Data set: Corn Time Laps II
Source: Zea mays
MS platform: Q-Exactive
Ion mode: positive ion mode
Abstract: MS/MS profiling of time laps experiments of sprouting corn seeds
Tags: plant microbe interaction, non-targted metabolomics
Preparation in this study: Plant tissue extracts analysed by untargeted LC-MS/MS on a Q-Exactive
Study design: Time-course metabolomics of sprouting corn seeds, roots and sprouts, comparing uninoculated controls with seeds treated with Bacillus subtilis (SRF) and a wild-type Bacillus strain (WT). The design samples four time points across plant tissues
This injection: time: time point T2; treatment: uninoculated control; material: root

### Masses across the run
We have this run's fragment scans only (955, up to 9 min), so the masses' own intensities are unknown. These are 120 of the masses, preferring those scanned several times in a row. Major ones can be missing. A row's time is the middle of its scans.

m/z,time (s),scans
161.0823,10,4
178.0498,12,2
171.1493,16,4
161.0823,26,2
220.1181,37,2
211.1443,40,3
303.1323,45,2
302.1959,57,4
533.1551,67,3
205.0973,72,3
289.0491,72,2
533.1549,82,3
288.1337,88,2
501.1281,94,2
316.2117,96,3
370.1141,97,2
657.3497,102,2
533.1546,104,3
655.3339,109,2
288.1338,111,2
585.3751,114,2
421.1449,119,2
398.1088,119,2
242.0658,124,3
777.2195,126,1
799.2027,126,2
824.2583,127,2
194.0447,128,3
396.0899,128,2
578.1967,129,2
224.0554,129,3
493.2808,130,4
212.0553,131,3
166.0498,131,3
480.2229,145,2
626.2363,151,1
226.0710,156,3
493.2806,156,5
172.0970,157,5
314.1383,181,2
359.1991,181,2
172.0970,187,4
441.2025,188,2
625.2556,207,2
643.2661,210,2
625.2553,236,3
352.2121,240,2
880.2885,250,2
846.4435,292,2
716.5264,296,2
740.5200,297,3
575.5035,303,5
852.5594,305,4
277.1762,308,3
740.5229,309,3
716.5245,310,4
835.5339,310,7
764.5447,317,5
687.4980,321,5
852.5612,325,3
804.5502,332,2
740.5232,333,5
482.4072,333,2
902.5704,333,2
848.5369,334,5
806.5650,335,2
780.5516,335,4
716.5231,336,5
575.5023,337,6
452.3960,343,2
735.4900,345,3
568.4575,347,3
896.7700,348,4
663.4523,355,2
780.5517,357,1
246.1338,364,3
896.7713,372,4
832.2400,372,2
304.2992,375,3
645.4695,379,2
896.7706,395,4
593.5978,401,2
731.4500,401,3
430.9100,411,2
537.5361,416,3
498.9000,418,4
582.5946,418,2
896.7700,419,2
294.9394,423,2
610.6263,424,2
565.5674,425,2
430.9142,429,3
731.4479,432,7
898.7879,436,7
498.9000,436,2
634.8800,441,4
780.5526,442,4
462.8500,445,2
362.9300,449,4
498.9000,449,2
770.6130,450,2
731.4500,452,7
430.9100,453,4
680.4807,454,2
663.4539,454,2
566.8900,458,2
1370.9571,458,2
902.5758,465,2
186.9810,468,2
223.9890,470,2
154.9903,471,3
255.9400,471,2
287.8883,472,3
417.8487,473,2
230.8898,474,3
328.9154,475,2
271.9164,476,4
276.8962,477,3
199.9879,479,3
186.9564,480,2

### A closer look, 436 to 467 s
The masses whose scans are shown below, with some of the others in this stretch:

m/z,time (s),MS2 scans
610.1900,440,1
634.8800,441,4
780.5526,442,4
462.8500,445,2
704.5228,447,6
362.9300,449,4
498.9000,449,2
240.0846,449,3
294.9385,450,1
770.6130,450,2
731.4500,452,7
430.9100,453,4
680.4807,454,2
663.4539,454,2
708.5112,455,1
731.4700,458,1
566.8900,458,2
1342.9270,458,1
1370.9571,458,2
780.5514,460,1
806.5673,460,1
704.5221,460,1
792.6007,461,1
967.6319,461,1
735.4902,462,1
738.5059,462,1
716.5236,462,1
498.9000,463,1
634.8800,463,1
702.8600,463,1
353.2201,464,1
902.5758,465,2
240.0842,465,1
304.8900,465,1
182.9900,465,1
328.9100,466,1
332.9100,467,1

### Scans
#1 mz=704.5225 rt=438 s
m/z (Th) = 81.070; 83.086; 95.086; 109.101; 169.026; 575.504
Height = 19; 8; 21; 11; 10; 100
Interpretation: Ion formula C38H75NO8P+; adduct and structure open. Confidence 1.00. Class: Glycerophospholipids.
Peak formulas, by exact mass:
m/z 81.070 C6H9+
m/z 83.086 C6H11+
m/z 95.086 C7H11+
m/z 109.101 C8H13+
m/z 169.026 C4H10O5P+
m/z 575.504 C37H67O4+

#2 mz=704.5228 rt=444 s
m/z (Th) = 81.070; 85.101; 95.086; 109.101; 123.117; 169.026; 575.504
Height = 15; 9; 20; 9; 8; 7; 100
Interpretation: Ion formula C38H75NO8P+; adduct and structure open. Confidence 1.00. Class: Glycerophospholipids.
Peak formulas, by exact mass:
m/z 81.070 C6H9+
m/z 85.101 C6H13+
m/z 95.086 C7H11+
m/z 109.101 C8H13+
m/z 123.117 C9H15+
m/z 169.026 C4H10O5P+
m/z 575.504 C37H67O4+

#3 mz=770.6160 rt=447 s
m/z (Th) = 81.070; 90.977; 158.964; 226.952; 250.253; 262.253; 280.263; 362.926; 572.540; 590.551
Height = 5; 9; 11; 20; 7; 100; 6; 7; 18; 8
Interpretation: Lipid HexCer 38:2;O3 (C44H83NO9, [M+H]+); chains and positions are not fixed. Confidence 0.97.
Peak formulas, by exact mass:
m/z 81.070 C6H9+
m/z 250.253 C17H32N+
m/z 262.253 C18H32N+
m/z 280.263 C18H34NO+
m/z 572.540 C38H70NO2+
m/z 590.551 C38H72NO3+

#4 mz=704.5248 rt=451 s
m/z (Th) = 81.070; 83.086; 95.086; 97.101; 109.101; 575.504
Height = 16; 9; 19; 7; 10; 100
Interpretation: Ion formula C38H75NO8P+; adduct and structure open. Confidence 1.00. Class: Glycerophospholipids.
Peak formulas, by exact mass:
m/z 81.070 C6H9+
m/z 83.086 C6H11+
m/z 95.086 C7H11+
m/z 97.101 C7H13+
m/z 109.101 C8H13+
m/z 575.504 C37H67O4+

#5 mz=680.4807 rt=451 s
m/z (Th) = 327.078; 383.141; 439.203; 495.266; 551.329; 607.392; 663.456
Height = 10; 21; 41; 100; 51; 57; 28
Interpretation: [M+NH4]+ of C42H63O4P: Tris(2,4-di-tert-butylphenyl)phosphate, CC(C)(C)c1ccc(OP(=O)(Oc2ccc(C(C)(C)C)cc2C(C)(C)C)Oc2ccc(C(C)(C)C)cc2C(C)(C)C)c(C(C)(C)C)c1, or an isomer much like it. Confidence 0.92. Class: Organic phosphoric acids and derivatives.
Structure candidates for C42H63O4P [M+NH4]+, most likely first:
Tris(2,4-di-tert-butylphenyl)phosphate, CC(C)(C)c1ccc(OP(=O)(Oc2ccc(C(C)(C)C)cc2C(C)(C)C)Oc2ccc(C(C)(C)C)cc2C(C)(C)C)c(C(C)(C)C)c1, p=0.42
something else, p=0.58
Peak formulas, by exact mass:
m/z 327.078 C18H16O4P+
m/z 383.141 C22H24O4P+
m/z 439.203 C26H32O4P+
m/z 495.266 C30H40O4P+
m/z 551.329 C34H48O4P+
m/z 607.392 C38H56O4P+ (loss of C4H11N)
m/z 663.456 C42H64O4P+ (loss of NH3)

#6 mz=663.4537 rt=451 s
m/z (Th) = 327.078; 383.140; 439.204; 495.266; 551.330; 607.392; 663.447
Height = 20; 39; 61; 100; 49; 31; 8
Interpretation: Comes out with scan 5, and together they fit one molecule, C42H63O4P, as [M+NH4]+ there and [M+H]+ here. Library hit: Tris(2,4-di-tert-butylphenyl)phosphate; C42H63O4P; [M+H]+; CC(C)(C)c1ccc(OP(=O)(Oc2ccc(C(C)(C)C)cc2C(C)(C)C)Oc2ccc(C(C)(C)C)cc2C(C)(C)C)c(C(C)(C)C)c1.
Peak formulas, by exact mass:
m/z 383.140 C22H24O4P+
m/z 439.204 C26H32O4P+
m/z 495.266 C30H40O4P+
m/z 551.330 C34H48O4P+
m/z 607.392 C38H56O4P+ (loss of C4H8)
m/z 663.447 C42H64O4P+ (precursor)

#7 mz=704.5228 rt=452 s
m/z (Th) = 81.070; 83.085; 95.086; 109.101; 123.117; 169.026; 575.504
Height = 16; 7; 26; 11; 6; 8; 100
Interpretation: Ion formula C38H75NO8P+; adduct and structure open. Confidence 1.00.
Peak formulas, by exact mass:
m/z 81.070 C6H9+
m/z 83.085 C6H11+
m/z 95.086 C7H11+
m/z 109.101 C8H13+
m/z 123.117 C9H15+
m/z 169.026 C4H10O5P+
m/z 575.504 C37H67O4+

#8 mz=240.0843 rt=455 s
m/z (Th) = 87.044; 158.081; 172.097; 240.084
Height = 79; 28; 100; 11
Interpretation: Ion formula C9H15NNaO5+; adduct and structure open. Another ion of the same compound would help confirm this. Confidence 0.94.
Peak formulas, by exact mass:
m/z 87.044 C4H7O2+
m/z 158.081 C7H12NO3+ (loss of C2H3NaO2)
m/z 172.097 C8H14NO3+ (loss of CHNaO2)
m/z 240.084 C9H15NNaO5+ (precursor)

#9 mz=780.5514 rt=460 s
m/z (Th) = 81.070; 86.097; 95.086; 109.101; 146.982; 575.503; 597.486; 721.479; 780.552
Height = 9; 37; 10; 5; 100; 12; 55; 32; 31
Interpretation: Ion formula C42H80NNaO8P+; adduct and structure open. Confidence 0.99.
Peak formulas, by exact mass:
m/z 81.070 C6H9+
m/z 86.097 C5H12N+
m/z 95.086 C7H11+
m/z 109.101 C8H13+
m/z 146.982 C2H5NaO4P+
m/z 721.479 C39H71NaO8P+ (loss of C3H9N)
m/z 780.552 C42H80NNaO8P+ (precursor)

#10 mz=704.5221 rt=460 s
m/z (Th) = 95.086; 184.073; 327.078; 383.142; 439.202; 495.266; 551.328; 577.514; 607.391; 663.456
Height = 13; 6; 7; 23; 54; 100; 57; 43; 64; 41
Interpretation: Tentative composition C38H75NO8P+. Some main peaks are unassigned, so the spectrum may be mixed.

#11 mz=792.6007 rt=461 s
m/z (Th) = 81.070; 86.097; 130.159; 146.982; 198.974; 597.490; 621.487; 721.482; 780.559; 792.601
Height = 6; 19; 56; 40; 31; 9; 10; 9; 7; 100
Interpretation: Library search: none. No confident formula. Small ions: 130.159 C8H20N+, 86.097 C5H12N+, 81.070 C6H9+.

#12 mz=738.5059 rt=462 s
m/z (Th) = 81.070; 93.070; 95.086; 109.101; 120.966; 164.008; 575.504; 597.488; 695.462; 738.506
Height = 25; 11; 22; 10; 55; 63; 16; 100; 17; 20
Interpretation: Likely formula C39H74NO8P ([M+Na]+, ion C39H74NNaO8P+). Confidence 0.94.
Peak formulas, by exact mass:
m/z 81.070 C6H9+
m/z 93.070 C7H9+
m/z 95.086 C7H11+
m/z 109.101 C8H13+
m/z 164.008 C2H8NNaO4P+
m/z 575.504 C37H67O4+
m/z 695.462 C37H69NaO8P+ (loss of C2H5N)
m/z 738.506 C39H74NNaO8P+ (precursor)

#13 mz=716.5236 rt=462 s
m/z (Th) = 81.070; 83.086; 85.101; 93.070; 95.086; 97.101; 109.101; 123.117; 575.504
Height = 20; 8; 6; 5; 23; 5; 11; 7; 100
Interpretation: Elutes with scan 12, and the two masses fit one molecule, C39H74NO8P, as [M+Na]+ there and [M+H]+ here. [M+H]+ of PE 34:2, C39H74NO8P (rule-based lipid annotation). Only the total of carbons and double bonds is known.
Peak formulas, by exact mass:
m/z 81.070 C6H9+
m/z 83.086 C6H11+
m/z 85.101 C6H13+
m/z 93.070 C7H9+
m/z 95.086 C7H11+
m/z 97.101 C7H13+
m/z 109.101 C8H13+
m/z 123.117 C9H15+
m/z 575.504 C37H67O4+

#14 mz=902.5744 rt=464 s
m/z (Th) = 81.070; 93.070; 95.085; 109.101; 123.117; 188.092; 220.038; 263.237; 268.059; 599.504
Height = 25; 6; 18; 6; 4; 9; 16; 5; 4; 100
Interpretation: Likely formula C47H84NO13P ([M+H]+, ion C47H85NO13P+). Confidence 0.97.
Structure candidates for C47H84NO13P [M+H]+, most likely first:
CCCCCC=CCC=CCCCCCCCC(=O)OCC(COP(=O)(O)OCCNCC1(O)OCC(O)C(O)C1O)OC(=O)CCCCCCCC=CCC=CCCCCC (in silico), p=0.16
something else, p=0.84
Peak formulas, by exact mass:
m/z 81.070 C6H9+
m/z 93.070 C7H9+
m/z 95.085 C7H11+
m/z 109.101 C8H13+
m/z 123.117 C9H15+
m/z 188.092 C8H14NO4+
m/z 220.038 C7H11NO5P+
m/z 263.237 C18H31O+
m/z 268.059 C8H15NO7P+
m/z 599.504 C39H67O4+

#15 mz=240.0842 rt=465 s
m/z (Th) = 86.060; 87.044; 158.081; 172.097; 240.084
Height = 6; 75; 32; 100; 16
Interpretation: Ion formula C9H15NNaO5+; adduct and structure open. Another ion of the same compound would help confirm this. Confidence 0.94.
Peak formulas, by exact mass:
m/z 86.060 C4H8NO+
m/z 87.044 C4H7O2+
m/z 158.081 C7H12NO3+ (loss of C2H3NaO2)
m/z 172.097 C8H14NO3+ (loss of CHNaO2)
m/z 240.084 C9H15NNaO5+ (precursor)

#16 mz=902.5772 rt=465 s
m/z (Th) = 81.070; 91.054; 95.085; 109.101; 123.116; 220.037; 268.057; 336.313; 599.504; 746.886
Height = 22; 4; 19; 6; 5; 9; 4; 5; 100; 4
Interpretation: Ion formula C47H85NO13P+; adduct and structure open. Confidence 0.98.
Peak formulas, by exact mass:
m/z 81.070 C6H9+
m/z 91.054 C7H7+
m/z 95.085 C7H11+
m/z 109.101 C8H13+
m/z 123.116 C9H15+
m/z 220.037 C7H11NO5P+
m/z 599.504 C39H67O4+

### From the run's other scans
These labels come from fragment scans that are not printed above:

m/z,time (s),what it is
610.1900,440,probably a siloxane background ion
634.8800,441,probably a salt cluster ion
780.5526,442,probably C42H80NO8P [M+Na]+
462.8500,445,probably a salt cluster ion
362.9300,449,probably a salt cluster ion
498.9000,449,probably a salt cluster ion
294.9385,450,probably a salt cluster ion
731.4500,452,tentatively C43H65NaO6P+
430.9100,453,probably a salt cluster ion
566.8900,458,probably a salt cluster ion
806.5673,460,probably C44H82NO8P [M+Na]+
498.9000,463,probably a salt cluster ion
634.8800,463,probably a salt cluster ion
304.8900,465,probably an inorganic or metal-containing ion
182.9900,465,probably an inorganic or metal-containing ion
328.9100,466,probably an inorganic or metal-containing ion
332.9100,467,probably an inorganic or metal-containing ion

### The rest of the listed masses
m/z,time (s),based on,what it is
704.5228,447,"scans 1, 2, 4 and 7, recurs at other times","C38H75NO8P+ (perhaps background, or a peak's tail)"
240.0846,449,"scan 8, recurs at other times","probably C9H15NNaO5+ (perhaps background, or a peak's tail)"
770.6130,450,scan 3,"HexCer 38:2;O3, C44H83NO9 [M+H]+"
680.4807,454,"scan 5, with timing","probably [M+NH4]+ of the molecule that gives 663.4539 (putatively Tris(2,4-di-tert-butylphenyl)phosphate), usually a lab contaminant"
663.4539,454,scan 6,"putatively Tris(2,4-di-tert-butylphenyl)phosphate, C42H63O4P [M+H]+, usually a lab contaminant"
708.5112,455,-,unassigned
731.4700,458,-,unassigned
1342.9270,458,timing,"probably [2M+NH4]+ of the molecule that gives 663.4539 (putatively Tris(2,4-di-tert-butylphenyl)phosphate), usually a lab contaminant"
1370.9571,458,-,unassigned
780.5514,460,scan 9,C42H80NNaO8P+
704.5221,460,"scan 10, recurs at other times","tentatively C38H75NO8P+ (the spectrum may be mixed) (perhaps background, or a peak's tail)"
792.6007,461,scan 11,unassigned
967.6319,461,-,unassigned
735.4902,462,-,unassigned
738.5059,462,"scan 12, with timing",probably [M+Na]+ of the molecule that gives 716.5236 (PE 34:2)
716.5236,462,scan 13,"PE 34:2, C39H74NO8P [M+H]+"
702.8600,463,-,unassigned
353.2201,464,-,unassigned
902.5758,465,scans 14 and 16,probably C47H84NO13P [M+H]+
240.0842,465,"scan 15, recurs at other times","probably C9H15NNaO5+ (perhaps background, or a peak's tail)"

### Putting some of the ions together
- At 454 s, 3 masses probably come from one molecule, putatively Tris(2,4-di-tert-butylphenyl)phosphate (C42H63O4P), usually a lab contaminant: 663.4539 [M+H]+, 680.4807 [M+NH4]+ and 1342.9270 [2M+NH4]+.
- At 462 s, 2 masses probably come from one molecule, PE 34:2 (C39H74NO8P): 716.5236 [M+H]+ and 738.5059 [M+Na]+.